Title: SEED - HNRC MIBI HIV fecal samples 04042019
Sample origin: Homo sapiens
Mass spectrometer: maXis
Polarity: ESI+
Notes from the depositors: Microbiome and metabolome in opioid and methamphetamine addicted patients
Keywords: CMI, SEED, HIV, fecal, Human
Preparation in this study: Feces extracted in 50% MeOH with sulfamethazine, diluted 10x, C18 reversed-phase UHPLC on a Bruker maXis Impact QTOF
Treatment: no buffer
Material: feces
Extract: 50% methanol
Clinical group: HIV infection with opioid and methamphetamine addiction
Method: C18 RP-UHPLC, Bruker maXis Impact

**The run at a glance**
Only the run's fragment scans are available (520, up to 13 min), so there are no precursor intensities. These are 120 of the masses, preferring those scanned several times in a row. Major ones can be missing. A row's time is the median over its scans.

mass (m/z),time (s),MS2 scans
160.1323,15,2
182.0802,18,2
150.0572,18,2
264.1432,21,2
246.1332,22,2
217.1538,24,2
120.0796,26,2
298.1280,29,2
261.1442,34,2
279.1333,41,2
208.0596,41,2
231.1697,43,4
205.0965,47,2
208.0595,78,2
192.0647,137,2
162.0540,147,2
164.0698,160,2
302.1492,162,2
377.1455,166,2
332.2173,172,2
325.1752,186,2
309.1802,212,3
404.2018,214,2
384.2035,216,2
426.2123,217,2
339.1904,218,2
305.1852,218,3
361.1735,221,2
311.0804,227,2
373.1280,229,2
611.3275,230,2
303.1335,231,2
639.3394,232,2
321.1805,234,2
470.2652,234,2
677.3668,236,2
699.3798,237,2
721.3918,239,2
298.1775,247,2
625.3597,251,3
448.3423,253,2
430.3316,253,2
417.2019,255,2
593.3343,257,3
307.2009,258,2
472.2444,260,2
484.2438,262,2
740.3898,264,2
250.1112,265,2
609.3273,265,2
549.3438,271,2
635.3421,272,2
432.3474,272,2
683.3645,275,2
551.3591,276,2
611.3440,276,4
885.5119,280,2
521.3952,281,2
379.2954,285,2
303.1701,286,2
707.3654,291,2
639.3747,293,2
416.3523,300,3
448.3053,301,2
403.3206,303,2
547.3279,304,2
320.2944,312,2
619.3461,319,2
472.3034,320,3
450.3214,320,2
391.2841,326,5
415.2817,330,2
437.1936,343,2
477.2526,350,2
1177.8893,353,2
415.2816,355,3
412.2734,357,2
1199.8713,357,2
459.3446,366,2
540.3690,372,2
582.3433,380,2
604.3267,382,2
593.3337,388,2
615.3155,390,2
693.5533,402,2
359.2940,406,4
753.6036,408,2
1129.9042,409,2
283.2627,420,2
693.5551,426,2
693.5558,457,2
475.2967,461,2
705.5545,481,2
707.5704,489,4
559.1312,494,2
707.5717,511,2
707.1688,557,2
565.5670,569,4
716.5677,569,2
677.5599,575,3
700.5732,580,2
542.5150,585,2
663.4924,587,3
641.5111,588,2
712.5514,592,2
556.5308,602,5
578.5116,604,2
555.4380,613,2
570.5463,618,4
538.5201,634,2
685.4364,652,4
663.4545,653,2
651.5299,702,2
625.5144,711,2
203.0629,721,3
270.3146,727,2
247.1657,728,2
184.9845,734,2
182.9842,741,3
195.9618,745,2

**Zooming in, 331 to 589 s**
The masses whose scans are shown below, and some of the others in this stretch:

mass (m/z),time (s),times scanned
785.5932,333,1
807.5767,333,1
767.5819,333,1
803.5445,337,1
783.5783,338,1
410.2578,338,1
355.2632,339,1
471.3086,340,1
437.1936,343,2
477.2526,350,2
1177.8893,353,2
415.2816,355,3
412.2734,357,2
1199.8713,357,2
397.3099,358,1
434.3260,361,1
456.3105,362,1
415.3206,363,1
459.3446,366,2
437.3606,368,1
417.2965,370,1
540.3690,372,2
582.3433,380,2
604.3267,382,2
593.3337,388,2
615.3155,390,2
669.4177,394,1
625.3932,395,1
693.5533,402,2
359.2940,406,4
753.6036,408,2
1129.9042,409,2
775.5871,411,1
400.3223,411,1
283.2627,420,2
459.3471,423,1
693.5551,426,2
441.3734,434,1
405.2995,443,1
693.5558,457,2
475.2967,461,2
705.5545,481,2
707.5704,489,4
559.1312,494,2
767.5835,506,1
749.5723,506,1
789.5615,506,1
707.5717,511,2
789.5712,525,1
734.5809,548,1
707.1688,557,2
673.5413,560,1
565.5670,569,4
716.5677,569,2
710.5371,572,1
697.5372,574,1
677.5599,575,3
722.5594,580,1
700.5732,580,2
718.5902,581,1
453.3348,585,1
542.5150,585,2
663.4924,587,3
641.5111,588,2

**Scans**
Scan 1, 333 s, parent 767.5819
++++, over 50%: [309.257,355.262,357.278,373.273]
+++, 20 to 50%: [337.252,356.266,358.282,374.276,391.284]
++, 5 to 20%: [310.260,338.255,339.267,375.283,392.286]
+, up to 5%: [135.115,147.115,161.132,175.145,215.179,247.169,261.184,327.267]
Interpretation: Tentatively CC(CCC(=O)OC1CCC2(C)C(C1)CC(O)C1C2CCC2(C)C(C(C)CCC(=O)O)CCC12)C1CCC2C3C(O)CC4CC(O)CCC4(C)C3CCC12C or a related isomer (C48H78O7, [M+H]+). Confidence 0.52.
Peaks:
309.257 C23H33+
337.252 C24H33O+
339.267 C24H35O+
355.262 C24H35O2+
357.278 C24H37O2+
373.273 C24H37O3+
391.284 C24H39O4+
Candidates for C48H78O7 [M+H]+, with the chance of each:
10% CC(CCC(=O)OC1CCC2(C)C(CCC3C2CC(O)C2(C)C(C(C)CCC(=O)O)CCC32)C1)C1CCC2C3CCC4CC(O)CCC4(C)C3CC(O)C12C
10% CC(CCC(=O)OC1CCC2(C)C(C1)CC(O)C1C2CCC2(C)C(C(C)CCC(=O)O)CCC12)C1CCC2C3C(O)CC4CC(O)CCC4(C)C3CCC12C
4% CC(CCC(=O)O)C1CCC2C3C(O)CC4CC(OC(=O)CCC(C)C5CCC6C7CCC8CC(O)CCC8(C)C7CC(O)C56C)CCC4(C)C3CCC12C
3% CC(CCC(=O)OC1CCC2(C)C(CCC3C2CC(O)C2(C)C(C(C)CCC(=O)O)CCC32)C1)C1CCC2C3C(O)CC4CC(O)CCC4(C)C3CCC12C
73% something else

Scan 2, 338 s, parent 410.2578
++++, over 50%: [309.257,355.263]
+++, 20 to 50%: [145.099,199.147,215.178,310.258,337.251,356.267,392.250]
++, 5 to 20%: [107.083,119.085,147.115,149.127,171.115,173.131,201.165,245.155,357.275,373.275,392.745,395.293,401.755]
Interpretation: Fragments with one fitting formula: 149.127 C6H17N2O2+, 119.085 C9H11+.

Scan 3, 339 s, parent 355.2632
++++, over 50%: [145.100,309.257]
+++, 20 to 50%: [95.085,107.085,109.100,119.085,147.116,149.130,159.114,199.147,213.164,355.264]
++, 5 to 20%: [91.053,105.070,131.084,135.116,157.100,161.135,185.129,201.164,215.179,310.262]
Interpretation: Tentatively 12-Ketolithocholic acid, CC(CCC(=O)O)C1CCC2C3CCC4CC(O)CCC4(C)C3CC(=O)C12C (C24H38O4, [M+H-2H2O]+). Confidence 0.68.
Peaks:
91.053 C7H7+
95.085 C7H11+
105.070 C8H9+
107.085 C8H11+
109.100 C8H13+
119.085 C9H11+
131.084 C10H11+
135.116 C10H15+
145.100 C11H13+
147.116 C11H15+
157.100 C12H13+ loss of C12H22O2
199.147 C15H19+ loss of C9H16O2
201.164 C15H21+ loss of C9H14O2
213.164 C16H21+ loss of C8H14O2
215.179 C16H23+ loss of C8H12O2
309.257 C23H33+ loss of CH2O2
355.264 C24H35O2+ (precursor)
Candidates for C24H38O4 [M+H-2H2O]+, with the chance of each:
68% 12-Ketolithocholic acid, CC(CCC(=O)O)C1CCC2C3CCC4CC(O)CCC4(C)C3CC(=O)C12C
32% something else

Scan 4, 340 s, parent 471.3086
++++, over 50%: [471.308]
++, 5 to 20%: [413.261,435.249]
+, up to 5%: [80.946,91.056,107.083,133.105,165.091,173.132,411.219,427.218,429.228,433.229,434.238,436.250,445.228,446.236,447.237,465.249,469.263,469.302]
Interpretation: Composition C27H44NaO5+; not identified further. Another ion of the same compound would help confirm this.

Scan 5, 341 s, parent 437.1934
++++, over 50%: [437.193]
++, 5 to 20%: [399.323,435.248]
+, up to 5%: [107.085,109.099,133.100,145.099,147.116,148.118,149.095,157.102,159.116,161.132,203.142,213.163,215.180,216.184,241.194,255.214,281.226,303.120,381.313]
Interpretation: Best ion formula, uncertain: C24H30NaO6+. A better scan would help confirm this. Confidence 0.89.
Peaks:
107.085 C8H11+
109.099 C8H13+
133.100 C10H13+
147.116 C11H15+
149.095 C10H13O+
159.116 C12H15+
161.132 C12H17+
203.142 C14H19O+
213.163 C16H21+
215.180 C16H23+
241.194 C18H25+ loss of C6H5NaO6
281.226 C21H29+ loss of C3HNaO6
437.193 C24H30NaO6+ (precursor)

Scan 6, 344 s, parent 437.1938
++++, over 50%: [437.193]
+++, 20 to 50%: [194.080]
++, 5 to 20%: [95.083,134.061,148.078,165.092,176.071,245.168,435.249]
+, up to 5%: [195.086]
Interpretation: Best ion formula, uncertain: C24H30NaO6+. A better scan would help confirm this.

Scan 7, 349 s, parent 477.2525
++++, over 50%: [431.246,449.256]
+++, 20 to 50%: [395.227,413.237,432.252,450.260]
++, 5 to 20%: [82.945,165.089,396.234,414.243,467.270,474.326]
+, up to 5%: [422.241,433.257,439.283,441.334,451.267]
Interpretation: Losses from the precursor: CO to 449.256, CH2O2 to 431.246.

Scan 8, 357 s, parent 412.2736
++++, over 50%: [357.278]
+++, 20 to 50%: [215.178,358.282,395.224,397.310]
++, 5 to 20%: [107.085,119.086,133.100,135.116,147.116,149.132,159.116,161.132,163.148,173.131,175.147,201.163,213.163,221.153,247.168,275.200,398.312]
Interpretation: Fragments with one fitting formula: 173.131 C13H17+, 163.148 C12H19+, 161.132 C12H17+, 159.116 C12H15+, 149.132 C11H17+, 147.116 C11H15+, 135.116 C10H15+, 133.100 C10H13+, 119.086 C9H11+, 107.085 C8H11+.

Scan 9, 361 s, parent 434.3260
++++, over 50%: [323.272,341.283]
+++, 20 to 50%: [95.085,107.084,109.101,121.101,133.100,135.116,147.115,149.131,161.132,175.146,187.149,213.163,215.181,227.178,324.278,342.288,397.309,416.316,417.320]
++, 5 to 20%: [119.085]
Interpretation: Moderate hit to Glycolithocholic acid, CC(CCC(=O)NCC(=O)O)C1CCC2C3CCC4CC(O)CCC4(C)C3CCC12C; C26H43NO4 as [M+H]+. The formula is firmer than the structure.
Peaks:
95.085 C7H11+
107.084 C8H11+
109.101 C8H13+
119.085 C9H11+
121.101 C9H13+
133.100 C10H13+
135.116 C10H15+
147.115 C11H15+
149.131 C11H17+
161.132 C12H17+
175.146 C13H19+
213.163 C16H21+
227.178 C17H23+
323.272 C24H35+
341.283 C24H37O+ loss of C2H7NO3
416.316 C26H42NO3+ loss of H2O

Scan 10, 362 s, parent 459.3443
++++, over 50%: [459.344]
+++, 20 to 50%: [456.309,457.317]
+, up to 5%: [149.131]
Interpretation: Best ion formula, uncertain: C29H47O4+. A better scan would help confirm this.

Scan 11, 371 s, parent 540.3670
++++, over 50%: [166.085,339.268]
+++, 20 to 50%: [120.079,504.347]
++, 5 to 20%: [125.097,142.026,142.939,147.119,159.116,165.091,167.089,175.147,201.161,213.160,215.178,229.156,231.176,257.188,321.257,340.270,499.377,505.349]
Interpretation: Likely Phe-DCA, CC(CCC(=O)NC(Cc1ccccc1)C(=O)O)C1CCC2C3CCC4CC(O)CCC4(C)C3CC(O)C12C (C33H49NO5, [M+H]+). Confidence 0.71. Class: Steroids and steroid derivatives.
Peaks:
120.079 C8H10N+ phenylalanine immonium
159.116 C12H15+
165.091 C10H13O2+
166.085 C9H12NO2+ (*NC(Cc1ccccc1)C(=O)O)
175.147 C13H19+
201.161 C15H21+
215.178 C16H23+
229.156 C16H21O+
257.188 C18H25O+
321.257 C24H33+
339.268 C24H35O+
504.347 C33H46NO3+ loss of 2 H2O
Candidates for C33H49NO5 [M+H]+, with the chance of each:
71% Phe-DCA, CC(CCC(=O)NC(Cc1ccccc1)C(=O)O)C1CCC2C3CCC4CC(O)CCC4(C)C3CC(O)C12C
4% Phenylalanine conjugated chenodeoxycholic acid, CC(CCC(=O)NC(Cc1ccccc1)C(=O)O)C1CCC2C3C(O)CC4CC(O)CCC4(C)C3CCC12C
25% something else

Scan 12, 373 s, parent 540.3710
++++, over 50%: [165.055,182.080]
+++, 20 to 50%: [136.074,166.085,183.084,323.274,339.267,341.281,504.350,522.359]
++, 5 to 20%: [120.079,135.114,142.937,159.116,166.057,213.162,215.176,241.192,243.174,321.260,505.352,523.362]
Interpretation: Tentatively tyrosinolithocholic acid, CC(CCC(=O)NC(Cc1ccc(O)cc1)C(=O)O)C1CCC2C3CCC4CC(O)CCC4(C)C3CCC12C or a related isomer (C33H49NO5, [M+H]+). Confidence 0.52. Class: Steroids and steroid derivatives.
Peaks:
120.079 C8H10N+
136.074 C8H10NO+
159.116 C12H15+
165.055 C9H9O3+
166.085 C9H12NO2+
182.080 C9H12NO3+
213.162 C16H21+
215.176 C16H23+
241.192 C18H25+
243.174 C17H23O+
321.260 C17H37O5+
339.267 C24H35O+
341.281 C24H37O+ loss of C9H13NO4
Candidates for C33H49NO5 [M+H]+, with the chance of each:
32% tyrosinolithocholic acid, CC(CCC(=O)NC(Cc1ccc(O)cc1)C(=O)O)C1CCC2C3CCC4CC(O)CCC4(C)C3CCC12C
4% CC(CCC(=O)NC(Cc1ccc(O)cc1)C(=O)O)C1CCC2C3C(O)CC4CCCCC4(C)C3CCC12C (in silico)
64% something else

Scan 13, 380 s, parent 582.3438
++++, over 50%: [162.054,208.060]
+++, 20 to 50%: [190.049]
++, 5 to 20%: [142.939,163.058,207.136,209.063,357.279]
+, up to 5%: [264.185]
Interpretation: Ranked ion formulas (unconfirmed): C34H48NO7+, score 0.25; C31H52NO7S+, score 0.16.

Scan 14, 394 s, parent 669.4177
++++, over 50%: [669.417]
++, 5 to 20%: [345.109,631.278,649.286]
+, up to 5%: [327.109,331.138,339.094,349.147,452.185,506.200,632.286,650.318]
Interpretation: Composition C34H62NaO11+; not identified further. Another ion of the same compound would help confirm this.

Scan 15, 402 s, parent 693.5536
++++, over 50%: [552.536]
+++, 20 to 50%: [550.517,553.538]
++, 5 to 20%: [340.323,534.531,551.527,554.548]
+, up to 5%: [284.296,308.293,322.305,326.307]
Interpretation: A weak lead: PE-Cer 35:0;O3, C37H77N2O7P, [M+H]+. Confidence 0.96.
Peaks:
308.293 C20H38NO+
550.517 C35H68NO3+
554.548 C35H72NO3+ loss of C2H6NO4P

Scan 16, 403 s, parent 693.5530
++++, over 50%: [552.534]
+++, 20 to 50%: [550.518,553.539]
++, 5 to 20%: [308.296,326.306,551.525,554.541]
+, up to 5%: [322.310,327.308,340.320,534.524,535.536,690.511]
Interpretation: A weak lead: PE-Cer 35:0;O3, C37H77N2O7P, [M+H]+. Confidence 0.98.
Peaks:
550.518 C35H68NO3+
552.534 C35H70NO3+ loss of C2H8NO4P

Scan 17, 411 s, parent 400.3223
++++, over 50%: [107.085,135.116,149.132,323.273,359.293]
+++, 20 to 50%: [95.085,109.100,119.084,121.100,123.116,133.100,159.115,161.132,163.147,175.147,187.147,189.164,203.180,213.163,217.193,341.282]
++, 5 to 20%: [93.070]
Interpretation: Level 4: C26H42NO2+.
Peaks:
93.070 C7H9+
95.085 C7H11+
107.085 C8H11+
109.100 C8H13+
119.084 C9H11+
121.100 C9H13+
123.116 C9H15+
133.100 C10H13+
135.116 C10H15+
149.132 C11H17+
159.115 C12H15+
161.132 C12H17+
163.147 C12H19+
175.147 C13H19+
187.147 C14H19+
189.164 C14H21+
213.163 C16H21+ loss of C10H21NO2
217.193 C16H25+ loss of C10H17NO2
323.273 C24H35+ loss of C2H7NO2
341.282 C24H37O+ loss of C2H5NO
359.293 C24H39O2+ loss of C2H3N

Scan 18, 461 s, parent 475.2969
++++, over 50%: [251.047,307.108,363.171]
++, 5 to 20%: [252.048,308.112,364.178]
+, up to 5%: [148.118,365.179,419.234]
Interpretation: C28H44O4P+; most likely C28H43O4P as [M+H]+. No structure assigned. Confidence 0.90. Class: Organic phosphoric acids and derivatives.
Peaks:
307.108 C16H20O4P+ loss of C12H24
363.171 C20H28O4P+ loss of C8H16
364.178 C20H29O4P+•

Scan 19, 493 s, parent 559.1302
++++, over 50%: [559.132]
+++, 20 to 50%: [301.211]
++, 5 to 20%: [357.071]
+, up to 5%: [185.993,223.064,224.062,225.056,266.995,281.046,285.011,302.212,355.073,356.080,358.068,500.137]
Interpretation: Reads as siloxane background ion. A better scan would help confirm this. Confidence 0.93.

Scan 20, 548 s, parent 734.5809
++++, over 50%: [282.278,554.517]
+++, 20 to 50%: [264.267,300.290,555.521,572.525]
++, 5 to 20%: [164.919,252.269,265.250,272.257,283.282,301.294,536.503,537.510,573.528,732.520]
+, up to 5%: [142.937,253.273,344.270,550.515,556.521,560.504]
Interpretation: Composition C40H80NO10+; not identified further. Confidence 1.00.
Peaks:
252.269 C17H34N+
264.267 C18H34N+
265.250 C18H33O+
272.257 C16H34NO2+
282.278 C18H36NO+
300.290 C18H38NO2+
536.503 C34H66NO3+ loss of C6H14O7
550.515 C35H68NO3+ loss of C5H12O7
572.525 C34H70NO5+ loss of C6H10O5

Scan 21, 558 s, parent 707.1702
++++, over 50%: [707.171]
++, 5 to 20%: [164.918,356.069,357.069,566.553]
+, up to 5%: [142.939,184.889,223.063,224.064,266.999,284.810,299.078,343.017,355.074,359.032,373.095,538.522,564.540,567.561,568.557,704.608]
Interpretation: Reads as siloxane background ion. A better scan would help confirm this. Confidence 0.93.

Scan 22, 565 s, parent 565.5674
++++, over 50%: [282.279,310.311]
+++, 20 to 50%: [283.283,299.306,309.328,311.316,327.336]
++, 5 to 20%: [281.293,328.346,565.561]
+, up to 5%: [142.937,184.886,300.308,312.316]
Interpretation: Likely N-[2-(hexadecanoylamino)ethyl]octadecanamide, CCCCCCCCCCCCCCCCCC(=O)NCCNC(=O)CCCCCCCCCCCCCCC or a close isomer (C36H72N2O2, [M+H]+). Confidence 0.73.
Peaks:
281.293 C18H37N2+
282.279 C18H36NO+
310.311 C20H40NO+
327.336 C20H43N2O+
565.561 C36H73N2O2+ (precursor)

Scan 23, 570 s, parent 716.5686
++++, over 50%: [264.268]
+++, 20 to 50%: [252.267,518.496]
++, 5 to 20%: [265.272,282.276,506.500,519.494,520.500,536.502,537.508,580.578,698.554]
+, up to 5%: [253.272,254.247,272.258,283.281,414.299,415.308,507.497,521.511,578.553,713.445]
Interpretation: A weak lead: HexCer 34:1;O3, C40H77NO9, [M+H]+. Confidence 0.69.
Peaks:
252.267 C17H34N+
264.268 C18H34N+
282.276 C18H36NO+
536.502 C34H66NO3+ loss of C6H12O6
698.554 C40H76NO8+ loss of H2O

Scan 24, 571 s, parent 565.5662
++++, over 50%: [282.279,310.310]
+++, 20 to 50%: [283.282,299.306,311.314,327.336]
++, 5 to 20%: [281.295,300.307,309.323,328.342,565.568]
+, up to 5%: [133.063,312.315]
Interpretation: Likely N-[2-(hexadecanoylamino)ethyl]octadecanamide, CCCCCCCCCCCCCCCCCC(=O)NCCNC(=O)CCCCCCCCCCCCCCC or a close isomer (C36H72N2O2, [M+H]+). Confidence 0.73. Class: Fatty Acyls.
Peaks:
281.295 C18H37N2+
282.279 C18H36NO+
309.323 C20H41N2+
310.310 C20H40NO+
327.336 C20H43N2O+
565.568 C36H73N2O2+ (precursor)

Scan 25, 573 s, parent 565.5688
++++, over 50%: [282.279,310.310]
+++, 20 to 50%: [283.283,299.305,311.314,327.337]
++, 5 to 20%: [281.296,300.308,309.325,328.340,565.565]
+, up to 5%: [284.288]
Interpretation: Likely N-[2-(hexadecanoylamino)ethyl]octadecanamide, CCCCCCCCCCCCCCCCCC(=O)NCCNC(=O)CCCCCCCCCCCCCCC or a close isomer (C36H72N2O2, [M+H]+). Confidence 0.73.
Peaks:
282.279 C18H36NO+
299.305 C18H39N2O+
309.325 C20H41N2+
310.310 C20H40NO+
327.337 C20H43N2O+
565.565 C36H73N2O2+ (precursor)

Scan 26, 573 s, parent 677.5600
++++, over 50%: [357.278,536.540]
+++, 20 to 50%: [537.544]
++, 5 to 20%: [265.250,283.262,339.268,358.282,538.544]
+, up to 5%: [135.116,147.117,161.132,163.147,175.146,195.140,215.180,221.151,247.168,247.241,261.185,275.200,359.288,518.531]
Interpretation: Probably PE-Cer 35:0;O2, C37H77N2O6P, as [M+H]+. A better scan would help confirm this. Confidence 0.87.
Peaks:
135.116 C10H15+
163.147 C12H19+
247.168 C16H23O2+
265.250 C18H33O+
283.262 C18H35O2+
339.268 C24H35O+
357.278 C24H37O2+

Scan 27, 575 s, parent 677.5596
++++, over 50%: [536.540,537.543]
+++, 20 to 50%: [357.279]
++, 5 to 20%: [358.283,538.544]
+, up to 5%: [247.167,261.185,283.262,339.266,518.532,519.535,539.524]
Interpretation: Probably PE-Cer 35:0;O2, C37H77N2O6P, as [M+H]+. A better scan would help confirm this. Confidence 0.86.
Peaks:
357.279 C24H37O2+
536.540 C35H70NO2+ loss of C2H8NO4P

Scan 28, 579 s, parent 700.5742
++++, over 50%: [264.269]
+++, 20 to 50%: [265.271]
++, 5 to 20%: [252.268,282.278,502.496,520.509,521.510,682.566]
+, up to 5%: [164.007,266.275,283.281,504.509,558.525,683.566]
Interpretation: The fragments point to hexosylceramide: HexCer 18:1;O2/16:0, C40H77NO8, [M+H]+. Double-bond positions are not determined.
Peaks:
252.268 C17H34N+
264.269 C18H34N+
282.278 C18H36NO+
502.496 C34H64NO+ loss of C6H14O7
520.509 C34H66NO2+ loss of C6H12O6
558.525 C37H68NO2+

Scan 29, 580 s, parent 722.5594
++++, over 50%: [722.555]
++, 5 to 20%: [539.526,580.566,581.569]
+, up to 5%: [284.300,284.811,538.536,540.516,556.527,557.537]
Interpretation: Elutes with scan 28, and the two masses fit one molecule, C40H77NO8, as [M+H]+ there and [M+Na]+ here. A weak lead: HexCer 34:1;O2, C40H77NO8, [M+Na]+. Another ion of the same compound would help confirm this. Confidence 0.55.
Peaks:
556.527 C34H70NO4+ loss of C6H7NaO4
580.566 C37H74NO3+ loss of C3H3NaO5
722.555 C40H77NNaO8+ (precursor)

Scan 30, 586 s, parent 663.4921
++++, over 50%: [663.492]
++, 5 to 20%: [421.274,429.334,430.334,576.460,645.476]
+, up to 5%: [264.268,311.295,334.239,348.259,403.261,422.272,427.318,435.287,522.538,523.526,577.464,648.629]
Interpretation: Tentatively Topostin D (D640), CCCCCCCCCCCCCC(CC(=O)NCC(=O)NC(CO)C(=O)O)OC(=O)CCCCCCCCCCCC(C)C or a related isomer (C36H68N2O7, [M+Na]+). A better scan would help confirm this. Confidence 0.52.
Peaks:
264.268 C18H34N+
311.295 C20H39O2+
334.239 C23H30N2+•
403.261 C19H40NaO7+
427.318 C26H44NaO3+
429.334 C26H46NaO3+
645.476 C36H66N2NaO6+ loss of H2O
663.492 C36H68N2NaO7+ (precursor)

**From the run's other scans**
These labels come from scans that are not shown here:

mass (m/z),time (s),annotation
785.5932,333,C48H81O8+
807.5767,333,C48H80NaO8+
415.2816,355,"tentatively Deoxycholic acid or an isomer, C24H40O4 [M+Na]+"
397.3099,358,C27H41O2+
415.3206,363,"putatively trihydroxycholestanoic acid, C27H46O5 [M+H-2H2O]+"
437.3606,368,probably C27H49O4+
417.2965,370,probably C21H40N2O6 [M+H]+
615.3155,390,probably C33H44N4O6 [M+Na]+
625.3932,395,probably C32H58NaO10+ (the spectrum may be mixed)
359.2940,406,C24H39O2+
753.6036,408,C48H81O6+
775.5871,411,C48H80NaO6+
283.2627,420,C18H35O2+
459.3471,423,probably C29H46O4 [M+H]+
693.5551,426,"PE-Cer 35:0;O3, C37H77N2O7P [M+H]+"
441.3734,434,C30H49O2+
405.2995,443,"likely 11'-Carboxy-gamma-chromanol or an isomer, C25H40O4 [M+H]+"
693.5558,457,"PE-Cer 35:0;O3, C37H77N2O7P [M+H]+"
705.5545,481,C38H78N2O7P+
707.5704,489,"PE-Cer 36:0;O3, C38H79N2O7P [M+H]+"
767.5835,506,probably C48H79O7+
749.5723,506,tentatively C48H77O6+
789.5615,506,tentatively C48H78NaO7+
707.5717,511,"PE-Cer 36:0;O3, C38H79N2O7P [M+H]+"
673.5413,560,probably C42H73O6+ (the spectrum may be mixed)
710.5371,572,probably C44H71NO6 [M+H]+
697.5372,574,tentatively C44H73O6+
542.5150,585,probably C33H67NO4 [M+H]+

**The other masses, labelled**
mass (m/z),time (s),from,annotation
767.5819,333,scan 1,"tentatively CC(CCC(=O)OC1CCC2(C)C(C1)CC(O)C1C2CCC2(C)C(C(C)CCC(=O)O)CCC12)C1CCC2C3C(O)CC4CC(O)CCC4(C)C3CCC12C or an isomer, C48H78O7 [M+H]+"
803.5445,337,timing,probably [2M+Na]+ of the molecule that gives 355.2632 (tentatively 12-Ketolithocholic acid)
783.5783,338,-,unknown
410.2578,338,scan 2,unknown
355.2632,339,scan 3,"tentatively 12-Ketolithocholic acid, C24H38O4 [M+H-2H2O]+"
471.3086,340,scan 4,probably C27H44NaO5+
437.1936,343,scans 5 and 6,tentatively C24H30NaO6+
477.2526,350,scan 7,unknown
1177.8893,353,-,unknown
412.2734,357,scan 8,unknown
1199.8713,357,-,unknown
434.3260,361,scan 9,"tentatively Glycolithocholic acid or an isomer, C26H43NO4 [M+H]+"
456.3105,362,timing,probably [M+Na]+ of the molecule that gives 434.3260 (tentatively Glycolithocholic acid or an isomer)
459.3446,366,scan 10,tentatively C29H47O4+
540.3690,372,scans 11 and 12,"likely Phe-DCA, C33H49NO5 [M+H]+"
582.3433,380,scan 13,unknown
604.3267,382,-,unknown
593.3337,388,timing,probably [M+H]+ of the molecule that gives 615.3155 (C33H44N4O6)
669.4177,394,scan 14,probably C34H62NaO11+
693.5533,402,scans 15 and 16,"tentatively PE-Cer 35:0;O3, C37H77N2O7P [M+H]+"
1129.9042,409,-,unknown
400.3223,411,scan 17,C26H42NO2+
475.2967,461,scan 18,probably C28H43O4P [M+H]+
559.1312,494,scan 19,probably a siloxane background ion
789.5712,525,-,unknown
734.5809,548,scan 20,C40H80NO10+
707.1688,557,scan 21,probably a siloxane background ion
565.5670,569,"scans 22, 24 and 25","likely N-[2-(hexadecanoylamino)ethyl]octadecanamide or an isomer, C36H72N2O2 [M+H]+, usually a lab contaminant"
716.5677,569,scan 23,"tentatively HexCer 34:1;O3, C40H77NO9 [M+H]+"
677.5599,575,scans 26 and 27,"likely PE-Cer 35:0;O2, C37H77N2O6P [M+H]+"
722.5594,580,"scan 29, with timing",probably [M+Na]+ of the molecule that gives 700.5732 (HexCer 18:1;O2/16:0)
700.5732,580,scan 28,"HexCer 18:1;O2/16:0, C40H77NO8 [M+H]+"
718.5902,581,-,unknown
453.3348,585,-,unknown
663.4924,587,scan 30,"tentatively Topostin D (D640) or an isomer, C36H68N2O7 [M+Na]+"
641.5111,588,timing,probably [M+H]+ of the molecule that gives 663.4924 (tentatively Topostin D (D640) or an isomer)

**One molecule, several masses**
- At 339 s, 2 masses probably come from one molecule, tentatively 12-Ketolithocholic acid (C24H38O4): 355.2632 [M+H-2H2O]+ and 803.5445 [2M+Na]+.
- At 361 s, 2 masses probably come from one molecule, tentatively Glycolithocholic acid or an isomer (C26H43NO4): 434.3260 [M+H]+ and 456.3105 [M+Na]+.
- At 390 s, 2 masses probably come from one molecule, C33H44N4O6: 615.3155 [M+Na]+ and 593.3337 [M+H]+.
- At 580 s, 2 masses probably come from one molecule, HexCer 18:1;O2/16:0 (C40H77NO8): 700.5732 [M+H]+ and 722.5594 [M+Na]+.
- At 587 s, 2 masses probably come from one molecule, tentatively Topostin D (D640) or an isomer (C36H68N2O7): 663.4924 [M+Na]+ and 641.5111 [M+H]+.